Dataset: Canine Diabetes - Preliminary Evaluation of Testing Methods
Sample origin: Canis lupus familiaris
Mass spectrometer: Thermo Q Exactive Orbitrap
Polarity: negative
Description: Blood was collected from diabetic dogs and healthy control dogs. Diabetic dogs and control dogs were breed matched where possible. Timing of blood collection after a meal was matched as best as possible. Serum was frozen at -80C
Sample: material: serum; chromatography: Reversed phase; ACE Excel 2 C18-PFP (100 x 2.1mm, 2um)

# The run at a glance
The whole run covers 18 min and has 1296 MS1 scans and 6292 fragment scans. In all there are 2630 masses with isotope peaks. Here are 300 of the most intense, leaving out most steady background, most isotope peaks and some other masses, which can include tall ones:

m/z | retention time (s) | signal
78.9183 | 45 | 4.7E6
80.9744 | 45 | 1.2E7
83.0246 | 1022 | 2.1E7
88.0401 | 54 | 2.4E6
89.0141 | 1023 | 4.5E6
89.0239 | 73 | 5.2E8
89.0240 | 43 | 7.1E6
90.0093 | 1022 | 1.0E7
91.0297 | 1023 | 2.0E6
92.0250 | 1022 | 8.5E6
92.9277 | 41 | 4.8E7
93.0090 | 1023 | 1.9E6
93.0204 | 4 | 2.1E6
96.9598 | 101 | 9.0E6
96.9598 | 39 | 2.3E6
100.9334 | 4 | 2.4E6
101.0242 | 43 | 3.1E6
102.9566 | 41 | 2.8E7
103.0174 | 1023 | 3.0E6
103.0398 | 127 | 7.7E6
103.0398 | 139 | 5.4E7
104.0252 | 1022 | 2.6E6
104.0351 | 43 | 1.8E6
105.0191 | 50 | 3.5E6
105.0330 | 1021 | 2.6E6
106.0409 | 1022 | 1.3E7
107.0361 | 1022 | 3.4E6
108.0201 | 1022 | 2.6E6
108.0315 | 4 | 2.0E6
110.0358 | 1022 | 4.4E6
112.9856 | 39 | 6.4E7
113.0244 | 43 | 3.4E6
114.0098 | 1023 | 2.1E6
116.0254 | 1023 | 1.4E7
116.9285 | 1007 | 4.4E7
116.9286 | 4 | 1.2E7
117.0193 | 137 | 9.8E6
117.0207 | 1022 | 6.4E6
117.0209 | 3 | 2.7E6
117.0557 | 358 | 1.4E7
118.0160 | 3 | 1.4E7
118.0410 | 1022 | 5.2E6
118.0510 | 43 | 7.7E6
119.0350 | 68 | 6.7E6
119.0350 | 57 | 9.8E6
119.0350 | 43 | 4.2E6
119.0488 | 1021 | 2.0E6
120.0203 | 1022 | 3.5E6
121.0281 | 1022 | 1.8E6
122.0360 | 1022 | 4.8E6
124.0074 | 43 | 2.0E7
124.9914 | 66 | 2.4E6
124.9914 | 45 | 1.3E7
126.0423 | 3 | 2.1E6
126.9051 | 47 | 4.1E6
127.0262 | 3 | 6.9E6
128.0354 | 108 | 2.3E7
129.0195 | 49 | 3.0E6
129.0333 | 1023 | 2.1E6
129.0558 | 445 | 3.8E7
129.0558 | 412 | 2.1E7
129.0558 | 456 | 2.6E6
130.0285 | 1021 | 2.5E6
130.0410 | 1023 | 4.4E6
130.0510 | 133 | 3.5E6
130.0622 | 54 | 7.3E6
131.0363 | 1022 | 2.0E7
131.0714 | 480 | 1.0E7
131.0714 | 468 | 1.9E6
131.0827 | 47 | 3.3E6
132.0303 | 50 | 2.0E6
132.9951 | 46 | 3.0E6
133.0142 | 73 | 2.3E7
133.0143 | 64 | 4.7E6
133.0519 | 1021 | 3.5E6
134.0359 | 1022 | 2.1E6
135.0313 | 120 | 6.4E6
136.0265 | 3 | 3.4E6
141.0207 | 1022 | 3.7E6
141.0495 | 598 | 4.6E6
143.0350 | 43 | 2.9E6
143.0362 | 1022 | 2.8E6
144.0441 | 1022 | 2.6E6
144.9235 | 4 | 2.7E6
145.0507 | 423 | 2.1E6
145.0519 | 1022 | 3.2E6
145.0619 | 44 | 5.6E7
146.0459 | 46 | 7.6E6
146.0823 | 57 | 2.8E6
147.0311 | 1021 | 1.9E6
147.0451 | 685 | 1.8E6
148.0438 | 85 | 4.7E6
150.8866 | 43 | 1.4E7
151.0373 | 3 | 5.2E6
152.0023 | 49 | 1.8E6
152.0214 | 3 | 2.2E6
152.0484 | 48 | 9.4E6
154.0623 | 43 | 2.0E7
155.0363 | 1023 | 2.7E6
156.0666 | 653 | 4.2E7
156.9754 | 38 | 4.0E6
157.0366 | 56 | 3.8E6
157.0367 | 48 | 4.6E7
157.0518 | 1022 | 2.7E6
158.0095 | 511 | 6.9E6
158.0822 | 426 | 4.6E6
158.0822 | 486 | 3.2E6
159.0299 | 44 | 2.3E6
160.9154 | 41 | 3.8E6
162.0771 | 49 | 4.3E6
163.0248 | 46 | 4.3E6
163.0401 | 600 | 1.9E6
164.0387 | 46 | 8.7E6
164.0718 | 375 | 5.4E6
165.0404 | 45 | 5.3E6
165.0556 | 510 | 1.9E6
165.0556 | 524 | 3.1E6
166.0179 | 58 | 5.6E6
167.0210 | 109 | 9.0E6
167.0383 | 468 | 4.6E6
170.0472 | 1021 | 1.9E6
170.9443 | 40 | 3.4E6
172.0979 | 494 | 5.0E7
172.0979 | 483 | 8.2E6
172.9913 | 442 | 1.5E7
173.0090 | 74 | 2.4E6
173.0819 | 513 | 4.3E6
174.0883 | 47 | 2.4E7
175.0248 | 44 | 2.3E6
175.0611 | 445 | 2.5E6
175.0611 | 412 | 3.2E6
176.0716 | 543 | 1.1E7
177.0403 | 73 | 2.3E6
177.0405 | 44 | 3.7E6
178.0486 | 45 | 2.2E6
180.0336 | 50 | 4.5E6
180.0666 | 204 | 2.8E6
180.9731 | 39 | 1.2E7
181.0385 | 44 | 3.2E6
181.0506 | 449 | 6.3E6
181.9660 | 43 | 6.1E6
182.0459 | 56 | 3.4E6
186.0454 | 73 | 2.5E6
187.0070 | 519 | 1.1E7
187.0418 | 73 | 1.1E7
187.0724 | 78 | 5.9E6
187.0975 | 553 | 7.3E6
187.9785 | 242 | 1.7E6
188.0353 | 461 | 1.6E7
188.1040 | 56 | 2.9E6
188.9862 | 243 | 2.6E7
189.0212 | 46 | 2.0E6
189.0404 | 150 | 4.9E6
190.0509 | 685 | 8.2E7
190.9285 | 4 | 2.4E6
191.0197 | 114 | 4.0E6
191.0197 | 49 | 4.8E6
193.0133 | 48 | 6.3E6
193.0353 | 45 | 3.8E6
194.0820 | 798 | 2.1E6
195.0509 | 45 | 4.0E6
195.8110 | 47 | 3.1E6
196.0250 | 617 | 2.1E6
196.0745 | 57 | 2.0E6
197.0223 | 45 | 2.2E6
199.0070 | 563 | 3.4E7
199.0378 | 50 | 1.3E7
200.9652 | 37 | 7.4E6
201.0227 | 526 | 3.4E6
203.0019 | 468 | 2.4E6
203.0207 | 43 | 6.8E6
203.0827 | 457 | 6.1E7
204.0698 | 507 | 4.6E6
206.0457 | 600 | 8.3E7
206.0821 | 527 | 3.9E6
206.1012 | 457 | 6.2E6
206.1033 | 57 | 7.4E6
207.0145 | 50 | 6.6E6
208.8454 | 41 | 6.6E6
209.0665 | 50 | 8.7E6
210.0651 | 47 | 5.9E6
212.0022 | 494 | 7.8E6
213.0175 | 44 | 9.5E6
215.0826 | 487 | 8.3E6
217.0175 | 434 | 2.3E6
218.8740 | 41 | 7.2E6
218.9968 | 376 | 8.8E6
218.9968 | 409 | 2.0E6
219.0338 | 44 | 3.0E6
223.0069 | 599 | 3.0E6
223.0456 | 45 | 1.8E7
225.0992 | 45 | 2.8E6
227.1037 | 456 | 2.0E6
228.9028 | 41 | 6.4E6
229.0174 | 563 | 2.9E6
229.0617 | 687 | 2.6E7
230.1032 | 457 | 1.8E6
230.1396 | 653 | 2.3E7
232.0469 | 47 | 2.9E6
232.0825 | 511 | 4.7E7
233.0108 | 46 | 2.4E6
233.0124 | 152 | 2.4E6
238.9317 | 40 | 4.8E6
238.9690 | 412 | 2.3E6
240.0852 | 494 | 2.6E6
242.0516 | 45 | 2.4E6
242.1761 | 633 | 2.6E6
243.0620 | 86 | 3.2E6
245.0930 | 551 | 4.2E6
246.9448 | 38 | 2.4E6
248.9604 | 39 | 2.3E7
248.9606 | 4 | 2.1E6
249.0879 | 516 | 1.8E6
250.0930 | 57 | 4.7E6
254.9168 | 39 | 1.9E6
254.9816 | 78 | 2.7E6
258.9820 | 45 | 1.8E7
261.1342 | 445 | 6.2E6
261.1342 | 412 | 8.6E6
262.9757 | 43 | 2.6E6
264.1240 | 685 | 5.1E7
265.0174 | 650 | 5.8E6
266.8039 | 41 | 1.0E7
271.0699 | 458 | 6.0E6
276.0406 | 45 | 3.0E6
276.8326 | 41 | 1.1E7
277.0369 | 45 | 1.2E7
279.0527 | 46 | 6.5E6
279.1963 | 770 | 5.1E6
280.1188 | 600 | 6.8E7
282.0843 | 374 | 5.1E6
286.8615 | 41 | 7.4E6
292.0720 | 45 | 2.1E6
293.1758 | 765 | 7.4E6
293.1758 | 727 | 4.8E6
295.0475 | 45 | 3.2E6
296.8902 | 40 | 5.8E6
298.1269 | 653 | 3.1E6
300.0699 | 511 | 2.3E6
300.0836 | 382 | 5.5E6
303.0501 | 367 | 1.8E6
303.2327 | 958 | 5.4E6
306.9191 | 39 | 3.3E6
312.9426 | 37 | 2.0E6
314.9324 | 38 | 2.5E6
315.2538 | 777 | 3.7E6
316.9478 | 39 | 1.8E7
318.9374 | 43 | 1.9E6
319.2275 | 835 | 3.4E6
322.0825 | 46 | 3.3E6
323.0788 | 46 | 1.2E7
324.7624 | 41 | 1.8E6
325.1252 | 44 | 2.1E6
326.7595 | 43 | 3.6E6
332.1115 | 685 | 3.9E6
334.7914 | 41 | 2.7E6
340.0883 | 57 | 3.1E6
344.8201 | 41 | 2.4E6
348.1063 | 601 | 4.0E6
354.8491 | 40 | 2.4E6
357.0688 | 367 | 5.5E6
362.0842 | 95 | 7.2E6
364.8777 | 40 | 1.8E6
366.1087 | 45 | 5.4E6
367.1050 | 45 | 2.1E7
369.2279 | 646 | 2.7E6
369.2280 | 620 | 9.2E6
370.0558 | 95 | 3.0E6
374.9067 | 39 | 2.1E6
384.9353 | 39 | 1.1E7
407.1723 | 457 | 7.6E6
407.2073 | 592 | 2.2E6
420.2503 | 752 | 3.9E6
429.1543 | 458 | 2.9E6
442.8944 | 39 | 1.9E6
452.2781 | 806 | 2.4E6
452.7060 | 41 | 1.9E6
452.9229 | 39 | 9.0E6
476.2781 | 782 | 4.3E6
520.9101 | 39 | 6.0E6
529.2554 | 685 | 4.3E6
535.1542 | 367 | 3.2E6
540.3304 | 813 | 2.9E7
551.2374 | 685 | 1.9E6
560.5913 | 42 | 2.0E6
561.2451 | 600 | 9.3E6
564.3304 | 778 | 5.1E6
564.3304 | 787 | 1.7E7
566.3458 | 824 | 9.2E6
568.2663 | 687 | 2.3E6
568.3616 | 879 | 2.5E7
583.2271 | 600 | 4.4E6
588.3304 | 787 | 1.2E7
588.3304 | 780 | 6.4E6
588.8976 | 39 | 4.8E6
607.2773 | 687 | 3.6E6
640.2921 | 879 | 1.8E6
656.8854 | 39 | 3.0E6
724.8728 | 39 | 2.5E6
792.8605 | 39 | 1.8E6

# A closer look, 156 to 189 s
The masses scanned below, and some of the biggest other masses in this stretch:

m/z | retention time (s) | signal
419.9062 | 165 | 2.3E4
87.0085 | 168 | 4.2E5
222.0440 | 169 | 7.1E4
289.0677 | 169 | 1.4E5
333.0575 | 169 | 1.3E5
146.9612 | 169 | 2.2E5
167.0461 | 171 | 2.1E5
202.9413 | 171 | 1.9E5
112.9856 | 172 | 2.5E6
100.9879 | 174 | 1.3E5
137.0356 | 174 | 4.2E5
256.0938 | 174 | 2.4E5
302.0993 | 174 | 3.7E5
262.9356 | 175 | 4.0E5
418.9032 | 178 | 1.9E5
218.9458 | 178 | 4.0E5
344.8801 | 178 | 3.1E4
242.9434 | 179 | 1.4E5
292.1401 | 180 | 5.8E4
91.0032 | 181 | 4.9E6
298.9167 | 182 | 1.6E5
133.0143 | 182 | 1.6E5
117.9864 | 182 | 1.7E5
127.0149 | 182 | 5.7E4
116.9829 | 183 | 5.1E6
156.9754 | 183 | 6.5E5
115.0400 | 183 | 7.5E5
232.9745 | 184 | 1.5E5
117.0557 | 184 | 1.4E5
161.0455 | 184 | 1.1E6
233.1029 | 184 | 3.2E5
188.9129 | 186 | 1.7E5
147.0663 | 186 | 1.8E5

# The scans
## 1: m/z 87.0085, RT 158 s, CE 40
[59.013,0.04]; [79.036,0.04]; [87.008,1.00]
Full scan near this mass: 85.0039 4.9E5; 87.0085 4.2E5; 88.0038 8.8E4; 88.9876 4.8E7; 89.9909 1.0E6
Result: Likely formula C3H4O3 ([M-H]-, ion C3H3O3-). This scan alone may not settle the call. (p = 0.81).
Structure candidates for C3H4O3 [M-H]-, most likely first:
  Pyruvic acid, CC(=O)C(=O)O (0.14)
  3-Oxopropanoic acid, O=CCC(=O)O (0.03)
  3-hydroxy-3-methyloxiran-2-one, CC1(O)OC1=O (0.03)
  other (0.80)
Fragment ions:
  59.013 C2H3O2- loss of CO
  87.008 C3H3O3- (precursor)

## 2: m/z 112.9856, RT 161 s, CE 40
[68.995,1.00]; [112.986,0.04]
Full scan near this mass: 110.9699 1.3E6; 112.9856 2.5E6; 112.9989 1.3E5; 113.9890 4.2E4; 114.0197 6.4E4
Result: Likely Trifluoroacetic acid, O=C(O)C(F)(F)F (C2HF3O2, [M-H]-). (p = 0.81). Likely class: Carboxylic acids and derivatives.
Structure candidates for C2HF3O2 [M-H]-, most likely first:
  Trifluoroacetic acid, O=C(O)C(F)(F)F (0.81)
  other (0.19)
Fragment ions:
  68.995 CF3- loss of CO2
  112.986 C2F3O2- (precursor)

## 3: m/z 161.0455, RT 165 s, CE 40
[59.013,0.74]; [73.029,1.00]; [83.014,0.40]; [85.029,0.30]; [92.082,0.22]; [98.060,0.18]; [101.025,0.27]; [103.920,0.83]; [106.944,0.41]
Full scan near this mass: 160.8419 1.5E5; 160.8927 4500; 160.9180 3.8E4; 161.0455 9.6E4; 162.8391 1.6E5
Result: Composition C6H9O5-; not identified further. (p = 0.99).
Fragment ions:
  59.013 C2H3O2-
  73.029 C3H5O2- loss of C3H4O3
  83.014 C4H3O2- loss of C2H6O3
  85.029 C4H5O2- loss of C2H4O3
  101.025 C4H5O3- loss of C2H4O2

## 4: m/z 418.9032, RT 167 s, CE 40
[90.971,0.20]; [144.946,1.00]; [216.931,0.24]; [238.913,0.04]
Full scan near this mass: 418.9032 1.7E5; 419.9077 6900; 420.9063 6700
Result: Likely inorganic or metal-containing ion. (p = 0.80)

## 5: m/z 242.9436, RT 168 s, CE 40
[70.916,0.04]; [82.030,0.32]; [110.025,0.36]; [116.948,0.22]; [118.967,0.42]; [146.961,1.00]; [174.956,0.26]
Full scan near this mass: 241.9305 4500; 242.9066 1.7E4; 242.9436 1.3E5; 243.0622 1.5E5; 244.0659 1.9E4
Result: Likely inorganic or metal-containing ion. This scan alone may not settle the call. (p = 0.78) The spectrum may be mixed.

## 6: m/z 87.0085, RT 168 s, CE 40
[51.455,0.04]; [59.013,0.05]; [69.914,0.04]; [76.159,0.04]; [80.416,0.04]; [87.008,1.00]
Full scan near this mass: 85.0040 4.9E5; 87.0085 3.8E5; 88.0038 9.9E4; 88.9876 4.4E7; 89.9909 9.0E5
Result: Composition C3H3O3-; not identified further. This scan alone may not settle the call.

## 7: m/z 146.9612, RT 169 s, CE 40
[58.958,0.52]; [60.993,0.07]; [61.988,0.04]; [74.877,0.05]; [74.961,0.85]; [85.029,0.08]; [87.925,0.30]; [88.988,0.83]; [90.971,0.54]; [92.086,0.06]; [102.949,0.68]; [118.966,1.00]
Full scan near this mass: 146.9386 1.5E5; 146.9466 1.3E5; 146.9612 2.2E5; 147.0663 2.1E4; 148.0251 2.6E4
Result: Likely inorganic or metal-containing ion. (p = 0.80) The spectrum may be mixed.

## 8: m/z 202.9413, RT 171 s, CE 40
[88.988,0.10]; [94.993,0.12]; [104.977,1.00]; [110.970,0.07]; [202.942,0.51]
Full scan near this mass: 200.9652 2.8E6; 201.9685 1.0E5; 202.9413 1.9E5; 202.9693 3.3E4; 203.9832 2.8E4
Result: Likely inorganic or metal-containing ion. (p = 0.80)

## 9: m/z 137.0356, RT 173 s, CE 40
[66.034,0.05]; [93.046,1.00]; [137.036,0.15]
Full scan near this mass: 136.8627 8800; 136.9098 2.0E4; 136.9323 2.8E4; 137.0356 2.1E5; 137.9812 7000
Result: Likely formula C6H6N2O2 ([M-H]-, ion C6H5N2O2-). (p = 0.98).
Structure candidates for C6H6N2O2 [M-H]-, most likely first:
  Urocanic acid, O=C(O)C=Cc1cnc[nH]1 (0.24)
  2-aminonicotinic acid, Nc1ncccc1C(=O)O (0.06)
  2-(2H-pyrimidin-5-ylidene)acetic acid, O=C(O)C=C1C=NCN=C1 (0.05)
  1H-1,4-diazepine-2-carboxylic acid, O=C(O)C1=CN=CC=CN1 (0.04)
  other (0.61)
Fragment ions:
  66.034 C4H4N- loss of C2HNO2
  93.046 C5H5N2- loss of CO2
  137.036 C6H5N2O2- (precursor)

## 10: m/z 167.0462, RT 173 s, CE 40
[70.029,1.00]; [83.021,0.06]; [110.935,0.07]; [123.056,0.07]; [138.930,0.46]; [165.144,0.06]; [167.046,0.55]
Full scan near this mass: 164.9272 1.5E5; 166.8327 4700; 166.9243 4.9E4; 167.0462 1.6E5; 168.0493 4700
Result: Best ion formula, uncertain: C7H7N2O3-. (p = 0.53).
Structure candidates for C7H8N2O3 [M-H]-, most likely first:
  4-(2-cyanoethylamino)-4-oxobut-2-enoic acid, N#CCCNC(=O)C=CC(=O)O (0.35)
  N-(prop-2-enoylcarbamoyl)prop-2-enamide, C=CC(=O)NC(=O)NC(=O)C=C (0.05)
  other (0.60)
Fragment ions:
  70.029 C3H4NO- loss of C4H3NO2
  123.056 C6H7N2O- loss of CO2
  167.046 C7H7N2O3- (precursor)

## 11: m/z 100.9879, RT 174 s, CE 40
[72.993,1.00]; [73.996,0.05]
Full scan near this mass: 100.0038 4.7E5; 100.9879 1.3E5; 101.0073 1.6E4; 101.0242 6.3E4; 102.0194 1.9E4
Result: Likely formula C3H2O4 ([M-H]-, ion C3HO4-). (p = 0.93).
Structure candidates, most likely first:
  4-hydroxyoxetane-2,3-dione, O=C1OC(O)C1=O as [M-H]- (0.13)
  2,3-Dioxopropanoic acid, O=CC(=O)C(=O)O as [M-H]- (0.09)
  2,5,6-trioxatricyclo[2.1.1.01,4]hexan-3-ol, OC1OC23OC12O3 as [M-H]- (0.06)
  formyl 2-oxoacetate, O=COC(=O)C=O as [M-H]- (0.04)
  Tartronic acid, O=C(O)C(O)C(=O)O as [M-H-H2O]- (0.03)
  other (0.65)
Fragment ions:
  72.993 C2HO3- loss of CO

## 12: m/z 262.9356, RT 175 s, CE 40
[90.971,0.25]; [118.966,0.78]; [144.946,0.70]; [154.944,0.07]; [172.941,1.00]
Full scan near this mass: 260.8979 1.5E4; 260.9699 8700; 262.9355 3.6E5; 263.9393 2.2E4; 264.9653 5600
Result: Likely inorganic or metal-containing ion. (p = 0.80)

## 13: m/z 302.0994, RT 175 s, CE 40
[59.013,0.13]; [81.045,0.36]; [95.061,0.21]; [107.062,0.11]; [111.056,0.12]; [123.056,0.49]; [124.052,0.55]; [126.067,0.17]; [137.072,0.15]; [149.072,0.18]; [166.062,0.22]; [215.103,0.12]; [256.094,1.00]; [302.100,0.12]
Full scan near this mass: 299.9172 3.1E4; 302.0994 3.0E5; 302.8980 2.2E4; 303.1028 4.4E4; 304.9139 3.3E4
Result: Composition C11H16N3O7-; not identified further. (p = 1.00). Likely class: Pyrimidine nucleosides.
Fragment ions:
  59.013 C2H3O2-
  81.045 C4H5N2-
  95.061 C5H7N2-
  107.062 C6H7N2-
  111.056 C5H7N2O-
  123.056 C6H7N2O-
  124.052 C5H6N3O-
  126.067 C5H8N3O-
  137.072 C7H9N2O-
  149.072 C8H9N2O-
  166.062 C7H8N3O2-
  215.103 C9H15N2O4- loss of C2HNO3
  256.094 C10H14N3O5- loss of CH2O2
  302.100 C11H16N3O7- (precursor)

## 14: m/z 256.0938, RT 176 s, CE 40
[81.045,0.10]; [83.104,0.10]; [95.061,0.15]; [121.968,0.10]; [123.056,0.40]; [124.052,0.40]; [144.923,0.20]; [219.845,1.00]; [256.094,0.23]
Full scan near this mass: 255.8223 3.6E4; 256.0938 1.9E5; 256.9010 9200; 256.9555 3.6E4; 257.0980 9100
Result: Comes out with scan 13, whose fragments include this mass, so it may be a piece formed before the scan. From this scan alone: Composition C10H14N3O5-; not identified further. This scan alone may not settle the call. Some main peaks are unassigned, so the spectrum may be mixed.

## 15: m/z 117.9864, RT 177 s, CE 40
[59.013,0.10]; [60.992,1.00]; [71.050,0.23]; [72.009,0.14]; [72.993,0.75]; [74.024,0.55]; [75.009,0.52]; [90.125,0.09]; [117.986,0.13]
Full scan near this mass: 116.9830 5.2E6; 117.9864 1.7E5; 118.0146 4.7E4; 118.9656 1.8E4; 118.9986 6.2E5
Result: Best ion formula, uncertain: C3HO5-. What was isolated is the M+1 isotope of that ion. (p = 0.90)

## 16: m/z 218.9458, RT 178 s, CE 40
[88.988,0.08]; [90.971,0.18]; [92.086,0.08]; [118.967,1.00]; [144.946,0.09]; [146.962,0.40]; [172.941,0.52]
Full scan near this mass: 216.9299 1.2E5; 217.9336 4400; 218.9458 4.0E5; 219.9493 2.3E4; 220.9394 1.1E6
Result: Likely inorganic or metal-containing ion. (p = 0.80)

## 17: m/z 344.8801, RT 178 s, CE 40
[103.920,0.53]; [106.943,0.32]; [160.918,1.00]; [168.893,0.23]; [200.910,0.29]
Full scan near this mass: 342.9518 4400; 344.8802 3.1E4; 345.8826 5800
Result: Likely inorganic or metal-containing ion. (p = 0.80)

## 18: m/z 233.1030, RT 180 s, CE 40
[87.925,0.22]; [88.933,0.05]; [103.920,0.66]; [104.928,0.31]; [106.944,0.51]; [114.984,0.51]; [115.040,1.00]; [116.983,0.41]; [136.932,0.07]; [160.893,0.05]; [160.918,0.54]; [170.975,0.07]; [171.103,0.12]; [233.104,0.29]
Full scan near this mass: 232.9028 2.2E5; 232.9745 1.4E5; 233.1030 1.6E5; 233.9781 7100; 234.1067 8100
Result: Best ion formula, uncertain: C10H17O6-. Some main peaks are unassigned, so the spectrum may be mixed. The spectrum may be mixed.

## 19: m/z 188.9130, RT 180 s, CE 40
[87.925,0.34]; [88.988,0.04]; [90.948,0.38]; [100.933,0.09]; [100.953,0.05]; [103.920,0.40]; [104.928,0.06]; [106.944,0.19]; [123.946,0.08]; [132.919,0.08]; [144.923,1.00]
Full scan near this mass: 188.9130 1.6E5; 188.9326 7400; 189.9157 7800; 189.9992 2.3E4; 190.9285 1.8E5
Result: Likely inorganic or metal-containing ion. (p = 0.80)

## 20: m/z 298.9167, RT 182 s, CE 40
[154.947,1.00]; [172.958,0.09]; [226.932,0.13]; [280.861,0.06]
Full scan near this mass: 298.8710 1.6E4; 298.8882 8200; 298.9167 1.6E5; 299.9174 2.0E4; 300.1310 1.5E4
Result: Likely inorganic or metal-containing ion. (p = 0.80)

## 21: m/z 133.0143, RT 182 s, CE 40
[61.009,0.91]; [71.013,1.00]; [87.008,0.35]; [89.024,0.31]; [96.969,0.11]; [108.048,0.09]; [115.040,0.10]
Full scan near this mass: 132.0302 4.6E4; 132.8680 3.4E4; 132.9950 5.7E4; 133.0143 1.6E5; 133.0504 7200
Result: Composition C4H5O5-; not identified further. (p = 1.00).
Fragment ions:
  71.013 C3H3O2- loss of CH2O3
  87.008 C3H3O3- loss of CH2O2
  89.024 C3H5O3- loss of CO2

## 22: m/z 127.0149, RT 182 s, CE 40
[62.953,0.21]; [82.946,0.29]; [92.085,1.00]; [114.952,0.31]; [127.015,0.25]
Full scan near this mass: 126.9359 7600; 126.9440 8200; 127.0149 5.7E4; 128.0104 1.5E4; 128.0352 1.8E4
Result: Best ion formula, uncertain: C4H3N2O3-. Some main peaks are unassigned, so the spectrum may be mixed.

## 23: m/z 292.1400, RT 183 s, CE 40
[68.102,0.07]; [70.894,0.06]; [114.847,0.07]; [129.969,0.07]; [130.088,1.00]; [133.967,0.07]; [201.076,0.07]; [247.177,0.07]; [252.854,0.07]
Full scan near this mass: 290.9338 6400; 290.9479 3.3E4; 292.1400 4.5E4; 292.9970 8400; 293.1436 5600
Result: Best ion formula, uncertain: C12H22NO7-. (p = 0.83).
Fragment ions:
  130.088 C6H12NO2-

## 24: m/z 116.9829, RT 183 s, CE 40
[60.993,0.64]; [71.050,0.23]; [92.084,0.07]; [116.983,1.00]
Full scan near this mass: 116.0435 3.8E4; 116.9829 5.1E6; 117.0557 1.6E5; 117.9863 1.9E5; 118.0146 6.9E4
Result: Composition C3HO5-; not identified further. (p = 1.00).
Fragment ions:
  60.993 CHO3- loss of C2O2
  116.983 C3HO5- (precursor)

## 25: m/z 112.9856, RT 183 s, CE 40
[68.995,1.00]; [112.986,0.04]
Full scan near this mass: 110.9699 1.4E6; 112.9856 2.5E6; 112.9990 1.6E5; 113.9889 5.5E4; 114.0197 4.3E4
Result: Likely Trifluoroacetic acid, O=C(O)C(F)(F)F (C2HF3O2, [M-H]-). (p = 0.81). Likely class: Carboxylic acids and derivatives.
Structure candidates for C2HF3O2 [M-H]-, most likely first:
  Trifluoroacetic acid, O=C(O)C(F)(F)F (0.81)
  other (0.19)
Fragment ions:
  68.995 CF3- loss of CO2
  112.986 C2F3O2- (precursor)

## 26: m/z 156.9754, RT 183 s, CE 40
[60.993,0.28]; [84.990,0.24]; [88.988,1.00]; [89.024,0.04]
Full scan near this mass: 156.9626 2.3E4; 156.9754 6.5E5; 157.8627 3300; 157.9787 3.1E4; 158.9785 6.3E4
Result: Likely magnesium adduct ion: MgC5H2O3Na-. (p = 0.51)

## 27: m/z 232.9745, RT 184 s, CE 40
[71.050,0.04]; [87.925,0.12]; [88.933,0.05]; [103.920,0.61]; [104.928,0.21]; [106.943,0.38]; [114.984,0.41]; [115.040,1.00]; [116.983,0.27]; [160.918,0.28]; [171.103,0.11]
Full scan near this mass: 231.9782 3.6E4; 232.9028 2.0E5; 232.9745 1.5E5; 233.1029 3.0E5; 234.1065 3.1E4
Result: Likely inorganic or metal-containing ion. (p = 0.80) The spectrum may be mixed.

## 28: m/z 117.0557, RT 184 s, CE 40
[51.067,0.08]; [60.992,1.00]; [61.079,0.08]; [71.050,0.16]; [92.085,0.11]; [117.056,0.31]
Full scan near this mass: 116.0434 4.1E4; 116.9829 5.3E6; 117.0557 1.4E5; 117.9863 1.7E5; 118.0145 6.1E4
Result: Composition C5H9O3-; not identified further. (p = 1.00).
Fragment ions:
  60.992 CHO3- loss of C4H8
  71.050 C4H7O- loss of CH2O2
  117.056 C5H9O3- (precursor)

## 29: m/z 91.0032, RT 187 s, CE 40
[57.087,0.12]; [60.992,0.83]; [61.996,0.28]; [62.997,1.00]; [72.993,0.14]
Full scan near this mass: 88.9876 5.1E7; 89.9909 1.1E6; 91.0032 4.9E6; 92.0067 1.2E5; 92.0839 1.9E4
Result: Neutral losses: H2O to 72.993, CH2O to 60.992.

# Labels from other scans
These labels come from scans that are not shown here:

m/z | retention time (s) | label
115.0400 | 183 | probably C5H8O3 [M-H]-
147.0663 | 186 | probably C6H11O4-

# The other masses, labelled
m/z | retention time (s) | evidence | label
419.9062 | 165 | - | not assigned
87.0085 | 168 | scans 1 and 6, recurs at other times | probably C3H4O3 [M-H]- (perhaps background, or a peak's tail)
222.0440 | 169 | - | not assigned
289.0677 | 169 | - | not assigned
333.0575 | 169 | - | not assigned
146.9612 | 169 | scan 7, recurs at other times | probably an inorganic or metal-containing ion (perhaps background, or a peak's tail)
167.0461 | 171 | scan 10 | tentatively C7H7N2O3-
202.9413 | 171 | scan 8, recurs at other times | probably an inorganic or metal-containing ion (perhaps background, or a peak's tail)
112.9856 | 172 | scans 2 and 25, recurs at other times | likely Trifluoroacetic acid, C2HF3O2 [M-H]-, usually a lab contaminant (perhaps background, or a peak's tail)
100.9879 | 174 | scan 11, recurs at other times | probably C3H2O4 [M-H]- (perhaps background, or a peak's tail)
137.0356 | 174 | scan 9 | probably C6H6N2O2 [M-H]-
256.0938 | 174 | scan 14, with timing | C10H14N3O5-, probably an in-source fragment of the molecule that gives 302.0993 (C11H16N3O7-)
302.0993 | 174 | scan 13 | C11H16N3O7-
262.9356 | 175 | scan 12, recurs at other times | probably an inorganic or metal-containing ion (perhaps background, or a peak's tail)
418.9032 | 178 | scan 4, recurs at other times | probably an inorganic or metal-containing ion (perhaps background, or a peak's tail)
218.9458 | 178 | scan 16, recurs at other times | probably an inorganic or metal-containing ion (perhaps background, or a peak's tail)
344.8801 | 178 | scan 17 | probably an inorganic or metal-containing ion
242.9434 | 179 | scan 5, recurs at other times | probably an inorganic or metal-containing ion (perhaps background, or a peak's tail)
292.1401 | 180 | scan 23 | tentatively C12H22NO7-
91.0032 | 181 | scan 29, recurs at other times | not assigned (perhaps background, or a peak's tail)
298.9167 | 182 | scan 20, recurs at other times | probably an inorganic or metal-containing ion (perhaps background, or a peak's tail)
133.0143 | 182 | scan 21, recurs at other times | C4H5O5- (perhaps background, or a peak's tail)
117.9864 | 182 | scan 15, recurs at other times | perhaps an isotope peak of C3HO5- (perhaps background, or a peak's tail)
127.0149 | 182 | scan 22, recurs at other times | tentatively C4H3N2O3- (the spectrum may be mixed) (perhaps background, or a peak's tail)
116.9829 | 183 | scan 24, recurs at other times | C3HO5- (perhaps background, or a peak's tail)
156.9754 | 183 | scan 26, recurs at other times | probably a magnesium adduct ion (perhaps background, or a peak's tail)
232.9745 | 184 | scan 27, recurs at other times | probably an inorganic or metal-containing ion (perhaps background, or a peak's tail)
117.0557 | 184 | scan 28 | C5H9O3-
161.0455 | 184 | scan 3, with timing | probably [M+HCOO]- of the molecule that gives 115.0400 (C5H8O3)
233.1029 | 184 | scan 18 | tentatively C10H17O6- (the spectrum may be mixed)
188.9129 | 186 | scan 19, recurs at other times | probably an inorganic or metal-containing ion (perhaps background, or a peak's tail)

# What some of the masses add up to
- At 183 s, 2 masses probably come from one molecule, C5H8O3: 115.0400 [M-H]- and 161.0455 [M+HCOO]-.